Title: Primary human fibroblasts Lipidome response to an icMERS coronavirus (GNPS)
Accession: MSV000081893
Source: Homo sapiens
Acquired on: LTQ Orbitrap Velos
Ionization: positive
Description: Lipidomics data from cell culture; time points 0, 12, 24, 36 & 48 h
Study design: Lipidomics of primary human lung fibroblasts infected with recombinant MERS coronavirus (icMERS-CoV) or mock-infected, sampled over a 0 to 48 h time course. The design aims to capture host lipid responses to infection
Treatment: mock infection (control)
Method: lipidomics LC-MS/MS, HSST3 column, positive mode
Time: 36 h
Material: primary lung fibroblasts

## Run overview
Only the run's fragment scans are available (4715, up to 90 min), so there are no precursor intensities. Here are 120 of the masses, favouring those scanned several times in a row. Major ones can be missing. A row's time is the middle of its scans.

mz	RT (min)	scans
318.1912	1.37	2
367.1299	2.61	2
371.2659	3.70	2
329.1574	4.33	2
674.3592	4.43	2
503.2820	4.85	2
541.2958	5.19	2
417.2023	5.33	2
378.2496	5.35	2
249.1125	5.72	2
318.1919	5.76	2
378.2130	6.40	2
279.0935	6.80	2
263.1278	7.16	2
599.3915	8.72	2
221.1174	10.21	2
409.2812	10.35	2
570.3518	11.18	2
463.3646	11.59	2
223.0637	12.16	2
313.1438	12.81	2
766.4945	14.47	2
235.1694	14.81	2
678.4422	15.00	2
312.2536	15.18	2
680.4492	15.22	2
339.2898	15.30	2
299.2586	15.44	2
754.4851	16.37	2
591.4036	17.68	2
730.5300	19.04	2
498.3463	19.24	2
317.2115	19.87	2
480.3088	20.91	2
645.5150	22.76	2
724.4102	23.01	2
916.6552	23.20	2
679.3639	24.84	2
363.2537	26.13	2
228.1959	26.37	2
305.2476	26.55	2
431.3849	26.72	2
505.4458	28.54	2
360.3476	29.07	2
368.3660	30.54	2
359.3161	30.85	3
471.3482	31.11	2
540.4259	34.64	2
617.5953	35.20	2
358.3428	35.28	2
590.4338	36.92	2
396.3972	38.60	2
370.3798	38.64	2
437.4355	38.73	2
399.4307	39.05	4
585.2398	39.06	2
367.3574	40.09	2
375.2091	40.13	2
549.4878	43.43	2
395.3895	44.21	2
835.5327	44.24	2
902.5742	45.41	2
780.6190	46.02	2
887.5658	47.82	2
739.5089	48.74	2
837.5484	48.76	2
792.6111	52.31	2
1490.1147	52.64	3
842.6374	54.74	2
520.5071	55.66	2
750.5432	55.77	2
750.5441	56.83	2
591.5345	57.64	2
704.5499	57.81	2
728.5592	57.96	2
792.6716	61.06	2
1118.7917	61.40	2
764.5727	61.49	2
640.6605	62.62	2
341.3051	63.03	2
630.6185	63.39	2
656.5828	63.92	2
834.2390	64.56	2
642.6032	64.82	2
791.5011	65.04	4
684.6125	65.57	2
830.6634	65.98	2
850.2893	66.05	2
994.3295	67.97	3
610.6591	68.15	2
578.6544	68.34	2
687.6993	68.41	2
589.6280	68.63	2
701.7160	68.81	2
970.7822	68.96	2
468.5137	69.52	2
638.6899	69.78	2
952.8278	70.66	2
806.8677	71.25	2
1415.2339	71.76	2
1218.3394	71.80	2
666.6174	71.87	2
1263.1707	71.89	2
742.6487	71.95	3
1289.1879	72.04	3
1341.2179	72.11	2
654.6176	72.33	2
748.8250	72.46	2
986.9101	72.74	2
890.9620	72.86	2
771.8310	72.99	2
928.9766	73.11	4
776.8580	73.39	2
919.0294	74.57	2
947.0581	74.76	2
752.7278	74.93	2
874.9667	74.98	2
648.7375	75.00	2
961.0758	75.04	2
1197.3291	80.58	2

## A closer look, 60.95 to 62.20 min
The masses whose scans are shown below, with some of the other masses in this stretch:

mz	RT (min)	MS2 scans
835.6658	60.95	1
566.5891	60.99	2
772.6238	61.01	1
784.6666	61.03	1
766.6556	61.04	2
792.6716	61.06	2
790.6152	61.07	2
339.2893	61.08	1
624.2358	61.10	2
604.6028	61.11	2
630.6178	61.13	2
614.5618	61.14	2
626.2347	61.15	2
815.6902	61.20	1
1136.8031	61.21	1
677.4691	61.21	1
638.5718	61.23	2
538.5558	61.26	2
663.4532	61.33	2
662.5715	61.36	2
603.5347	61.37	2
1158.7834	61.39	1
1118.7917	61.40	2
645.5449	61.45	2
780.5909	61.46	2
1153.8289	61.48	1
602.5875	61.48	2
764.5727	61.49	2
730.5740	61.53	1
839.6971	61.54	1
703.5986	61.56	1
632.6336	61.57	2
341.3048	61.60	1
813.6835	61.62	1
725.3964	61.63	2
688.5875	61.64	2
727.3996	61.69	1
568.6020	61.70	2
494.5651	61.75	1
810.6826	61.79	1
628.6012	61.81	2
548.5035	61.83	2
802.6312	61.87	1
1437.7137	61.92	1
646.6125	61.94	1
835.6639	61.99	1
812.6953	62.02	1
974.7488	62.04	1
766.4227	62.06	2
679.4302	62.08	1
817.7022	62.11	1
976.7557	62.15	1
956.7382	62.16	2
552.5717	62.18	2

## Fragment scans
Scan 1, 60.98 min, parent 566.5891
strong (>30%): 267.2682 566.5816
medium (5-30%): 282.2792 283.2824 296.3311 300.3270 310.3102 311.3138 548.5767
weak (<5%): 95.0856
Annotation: Candidate ion formulas, none certain: C37H76NO2+, score 0.84. If right, neutral C37H75NO2, [M+H]+. Under C37H76NO2+: assigned ions: 548.5767 C37H74NO+, 310.3102 C20H40NO+, 300.3270 C19H42NO+, 296.3311 C20H42N+, 282.2792 C18H36NO+, 267.2682 C18H35O+, 95.0856 C7H11+.

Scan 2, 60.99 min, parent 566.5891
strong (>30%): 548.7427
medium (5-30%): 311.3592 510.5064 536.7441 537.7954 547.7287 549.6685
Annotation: Likely inorganic or metal-containing ion. Confidence 0.65.

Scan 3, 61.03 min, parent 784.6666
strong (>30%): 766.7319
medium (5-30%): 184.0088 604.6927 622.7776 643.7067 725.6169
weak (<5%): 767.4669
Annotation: Ion formula probably C46H90NO8+. A better scan would help confirm this. Much of the strong signal is not assigned to this ion.

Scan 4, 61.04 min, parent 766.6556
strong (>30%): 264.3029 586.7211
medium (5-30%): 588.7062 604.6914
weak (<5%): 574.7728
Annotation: The ion is C46H88NO7+. A better scan would help confirm this. Much of the strong signal is not assigned to this ion.

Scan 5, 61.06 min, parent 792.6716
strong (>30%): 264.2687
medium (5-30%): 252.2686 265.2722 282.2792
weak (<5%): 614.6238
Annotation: A weak lead: HexCer 42:2;O2, C48H91NO8, [M+H-H2O]+. Confidence 0.58.
Peaks: 614.6238 C42H80NO+; 282.2792 C18H36NO+; 264.2687 C18H34N+; 252.2686 C17H34N+

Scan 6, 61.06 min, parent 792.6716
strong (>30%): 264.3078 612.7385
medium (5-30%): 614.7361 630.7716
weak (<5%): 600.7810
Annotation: The ion is C48H90NO7+. A better scan would help confirm this. Much of the strong signal is not assigned to this ion.

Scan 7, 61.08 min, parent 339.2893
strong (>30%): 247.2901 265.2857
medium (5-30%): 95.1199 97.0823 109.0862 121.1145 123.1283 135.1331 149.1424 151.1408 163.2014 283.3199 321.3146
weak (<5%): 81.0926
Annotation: The ion is C21H39O3+. A better scan would help confirm this. Much of the strong signal is not assigned to this ion.

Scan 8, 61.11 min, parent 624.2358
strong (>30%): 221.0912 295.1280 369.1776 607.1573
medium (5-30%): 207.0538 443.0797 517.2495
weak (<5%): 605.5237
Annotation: Likely siloxane background ion. A better scan would help confirm this. Confidence 0.93.

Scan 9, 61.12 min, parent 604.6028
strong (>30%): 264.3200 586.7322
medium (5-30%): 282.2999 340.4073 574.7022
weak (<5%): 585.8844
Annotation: The ion is C40H78NO2+. A better scan would help confirm this. Much of the strong signal is not assigned to this ion.

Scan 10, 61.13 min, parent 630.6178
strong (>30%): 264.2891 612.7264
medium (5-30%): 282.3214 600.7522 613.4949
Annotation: Likely inorganic or metal-containing ion. Confidence 0.80.

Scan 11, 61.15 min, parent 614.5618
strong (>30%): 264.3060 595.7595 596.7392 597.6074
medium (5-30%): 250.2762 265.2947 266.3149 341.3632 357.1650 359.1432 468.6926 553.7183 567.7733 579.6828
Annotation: Likely inorganic or metal-containing ion. Confidence 0.65.

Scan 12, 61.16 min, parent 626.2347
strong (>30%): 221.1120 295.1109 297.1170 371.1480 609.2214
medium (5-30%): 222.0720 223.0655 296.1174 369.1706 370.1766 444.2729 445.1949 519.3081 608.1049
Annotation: Likely siloxane background ion. A better scan would help confirm this. Confidence 0.93.

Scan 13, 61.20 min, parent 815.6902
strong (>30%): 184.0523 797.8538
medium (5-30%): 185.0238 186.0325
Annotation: A weak lead: SM 42:2;O2, C47H93N2O6P, [M+H]+. The selected precursor is its M+2 isotope peak. Confidence 0.61.

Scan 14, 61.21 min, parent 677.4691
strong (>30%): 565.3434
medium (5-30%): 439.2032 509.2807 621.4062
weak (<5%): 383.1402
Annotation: Ion formula probably C43H66O4P+. Confidence 0.52.
Peaks: 621.4062 C39H58O4P+ loss of C4H8; 565.3434 C35H50O4P+; 509.2807 C31H42O4P+; 439.2032 C26H32O4P+; 383.1402 C22H24O4P+

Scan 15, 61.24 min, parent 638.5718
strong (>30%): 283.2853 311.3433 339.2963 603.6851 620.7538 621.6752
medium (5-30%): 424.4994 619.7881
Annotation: Ion formula probably C39H76NO5+. Much of the strong signal is not assigned to this ion.

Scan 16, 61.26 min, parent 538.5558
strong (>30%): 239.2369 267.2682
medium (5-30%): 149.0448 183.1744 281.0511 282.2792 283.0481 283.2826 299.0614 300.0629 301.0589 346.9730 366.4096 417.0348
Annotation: Not annotated.

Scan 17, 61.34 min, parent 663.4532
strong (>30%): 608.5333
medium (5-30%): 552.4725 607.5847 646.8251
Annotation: The ion is C42H64O4P+. A better scan would help confirm this. Much of the strong signal is not assigned to this ion.

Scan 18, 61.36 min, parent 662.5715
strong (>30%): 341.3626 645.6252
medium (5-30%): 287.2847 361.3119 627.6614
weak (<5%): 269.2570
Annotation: The ion is C41H76NO5+. A better scan would help confirm this. Much of the strong signal is not assigned to this ion.

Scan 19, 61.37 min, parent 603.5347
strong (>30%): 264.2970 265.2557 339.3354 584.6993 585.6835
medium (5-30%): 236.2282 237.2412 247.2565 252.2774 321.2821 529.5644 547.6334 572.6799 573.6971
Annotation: The ion is C39H71O4+. A better scan would help confirm this. Much of the strong signal is not assigned to this ion.

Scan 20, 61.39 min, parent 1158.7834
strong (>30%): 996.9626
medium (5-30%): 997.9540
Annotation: Ion formula probably C60H113NNaO18+. A better scan would help confirm this.

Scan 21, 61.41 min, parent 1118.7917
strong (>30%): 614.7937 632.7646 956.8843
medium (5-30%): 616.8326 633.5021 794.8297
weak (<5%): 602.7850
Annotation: The ion is C60H112NO17+. A better scan would help confirm this.

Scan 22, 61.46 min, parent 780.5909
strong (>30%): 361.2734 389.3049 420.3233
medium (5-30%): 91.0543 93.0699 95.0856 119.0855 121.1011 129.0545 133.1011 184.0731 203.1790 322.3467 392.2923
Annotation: The ion is C45H83NO7P+. Confidence 1.00.
Peaks: 389.3049 C25H41O3+; 361.2734 C23H37O3+; 322.3467 C22H44N+; 203.1790 C15H23+; 184.0731 C5H15NO4P+; 133.1011 C10H13+; 129.0545 C6H9O3+; 121.1011 C9H13+; 119.0855 C9H11+; 95.0856 C7H11+; 93.0699 C7H9+; 91.0543 C7H7+

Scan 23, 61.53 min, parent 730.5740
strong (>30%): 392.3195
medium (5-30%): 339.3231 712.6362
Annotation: Ion formula probably C41H81NO7P+. A better scan would help confirm this. Confidence 0.86.

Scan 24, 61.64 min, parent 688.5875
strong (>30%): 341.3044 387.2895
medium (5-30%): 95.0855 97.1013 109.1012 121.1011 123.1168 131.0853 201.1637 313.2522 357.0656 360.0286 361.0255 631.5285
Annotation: Lipid: DG 18:0_22:5 (C43H74O5, [M+NH4]+).
Peaks: 631.5285 C40H71O5+ loss of C3H7N; 387.2895 C25H39O3+; 341.3044 C21H41O3+; 313.2522 C22H33O+; 201.1637 C15H21+; 131.0853 C10H11+; 123.1168 C9H15+; 121.1011 C9H13+; 109.1012 C8H13+; 97.1013 C7H13+; 95.0855 C7H11+

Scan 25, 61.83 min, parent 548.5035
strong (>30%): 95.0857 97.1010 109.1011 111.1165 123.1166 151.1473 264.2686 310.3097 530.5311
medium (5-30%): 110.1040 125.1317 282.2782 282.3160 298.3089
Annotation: ceramide; Cer 18:1;O2/17:2; C35H65NO3; [M+H]+. Double-bond positions are not determined.
Peaks: 310.3097 C20H40NO+; 298.3089 C19H40NO+; 282.3160 C19H40N+; 282.2782 C18H36NO+; 264.2686 C18H34N+; 151.1473 C11H19+; 125.1317 C9H17+; 123.1166 C9H15+; 111.1165 C8H15+; 109.1011 C8H13+; 97.1010 C7H13+; 95.0857 C7H11+

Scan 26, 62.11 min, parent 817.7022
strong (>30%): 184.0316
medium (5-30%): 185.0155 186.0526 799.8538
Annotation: A weak lead: SM 41:2;O2, C46H91N2O6P, [M+NH4]+. The selected precursor is its M+1 isotope peak. Confidence 0.52.

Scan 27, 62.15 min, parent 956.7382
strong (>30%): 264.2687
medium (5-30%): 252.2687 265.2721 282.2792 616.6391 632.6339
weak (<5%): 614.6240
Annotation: C54H102NO12+; most likely C54H103NO13 as [M+H-H2O]+. No structure assigned. Confidence 0.99. Class: Sphingolipids.
Peaks: 632.6339 C42H82NO2+; 616.6391 C42H82NO+; 614.6240 C42H80NO+; 282.2792 C18H36NO+; 264.2687 C18H34N+; 252.2687 C17H34N+

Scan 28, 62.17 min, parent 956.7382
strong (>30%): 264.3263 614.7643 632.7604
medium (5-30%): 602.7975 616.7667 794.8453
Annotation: The ion is C54H102NO12+. A better scan would help confirm this.

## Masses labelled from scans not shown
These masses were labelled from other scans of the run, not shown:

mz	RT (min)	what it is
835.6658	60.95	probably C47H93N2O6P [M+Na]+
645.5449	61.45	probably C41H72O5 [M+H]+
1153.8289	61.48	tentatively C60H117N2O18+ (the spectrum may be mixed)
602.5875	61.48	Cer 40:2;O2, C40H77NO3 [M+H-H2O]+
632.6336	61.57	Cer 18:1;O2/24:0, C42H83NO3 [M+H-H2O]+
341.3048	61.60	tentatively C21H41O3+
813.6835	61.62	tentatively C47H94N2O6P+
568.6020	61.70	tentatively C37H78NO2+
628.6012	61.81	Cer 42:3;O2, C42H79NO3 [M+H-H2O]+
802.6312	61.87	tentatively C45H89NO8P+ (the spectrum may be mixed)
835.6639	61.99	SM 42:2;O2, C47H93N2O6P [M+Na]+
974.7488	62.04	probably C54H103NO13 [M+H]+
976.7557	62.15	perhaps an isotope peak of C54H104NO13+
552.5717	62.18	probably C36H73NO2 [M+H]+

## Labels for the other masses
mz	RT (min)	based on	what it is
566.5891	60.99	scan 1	unlabelled
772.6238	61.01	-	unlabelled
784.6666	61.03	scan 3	tentatively C46H90NO8+ (the spectrum may be mixed)
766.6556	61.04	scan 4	probably C46H88NO7+ (the spectrum may be mixed)
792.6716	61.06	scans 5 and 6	tentatively HexCer 42:2;O2, C48H91NO8 [M+H-H2O]+
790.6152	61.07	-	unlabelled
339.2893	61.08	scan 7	probably C21H39O3+ (the spectrum may be mixed)
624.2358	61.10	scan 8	probably a siloxane background ion
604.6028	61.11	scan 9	probably C40H78NO2+ (the spectrum may be mixed)
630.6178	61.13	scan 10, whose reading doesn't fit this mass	unlabelled
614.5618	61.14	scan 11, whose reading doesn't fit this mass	unlabelled
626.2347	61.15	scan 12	probably a siloxane background ion
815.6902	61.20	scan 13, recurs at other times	perhaps an isotope peak of C47H94N2O6P+ (perhaps background, or a peak's tail)
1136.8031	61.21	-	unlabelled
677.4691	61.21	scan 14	tentatively C43H66O4P+
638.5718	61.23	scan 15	tentatively C39H76NO5+ (the spectrum may be mixed)
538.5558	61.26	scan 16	unlabelled
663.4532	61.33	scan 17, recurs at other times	probably C42H64O4P+ (the spectrum may be mixed) (perhaps background, or a peak's tail)
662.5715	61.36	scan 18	probably C41H76NO5+ (the spectrum may be mixed)
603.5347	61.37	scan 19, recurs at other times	probably C39H71O4+ (the spectrum may be mixed) (perhaps background, or a peak's tail)
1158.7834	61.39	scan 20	tentatively C60H113NNaO18+
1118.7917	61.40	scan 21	probably C60H112NO17+
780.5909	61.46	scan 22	C45H83NO7P+
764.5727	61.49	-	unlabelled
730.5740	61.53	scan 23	tentatively C41H81NO7P+
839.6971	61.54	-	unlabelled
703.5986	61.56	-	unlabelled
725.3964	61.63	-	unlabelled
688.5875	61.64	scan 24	DG 18:0_22:5, C43H74O5 [M+NH4]+
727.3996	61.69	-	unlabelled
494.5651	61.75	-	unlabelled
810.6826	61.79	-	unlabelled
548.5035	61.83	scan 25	Cer 18:1;O2/17:2, C35H65NO3 [M+H]+
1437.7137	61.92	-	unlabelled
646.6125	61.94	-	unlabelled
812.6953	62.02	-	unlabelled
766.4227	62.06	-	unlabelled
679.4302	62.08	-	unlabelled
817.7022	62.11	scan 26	perhaps an isotope peak of C46H95N3O6P+
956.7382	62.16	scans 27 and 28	probably C54H103NO13 [M+H-H2O]+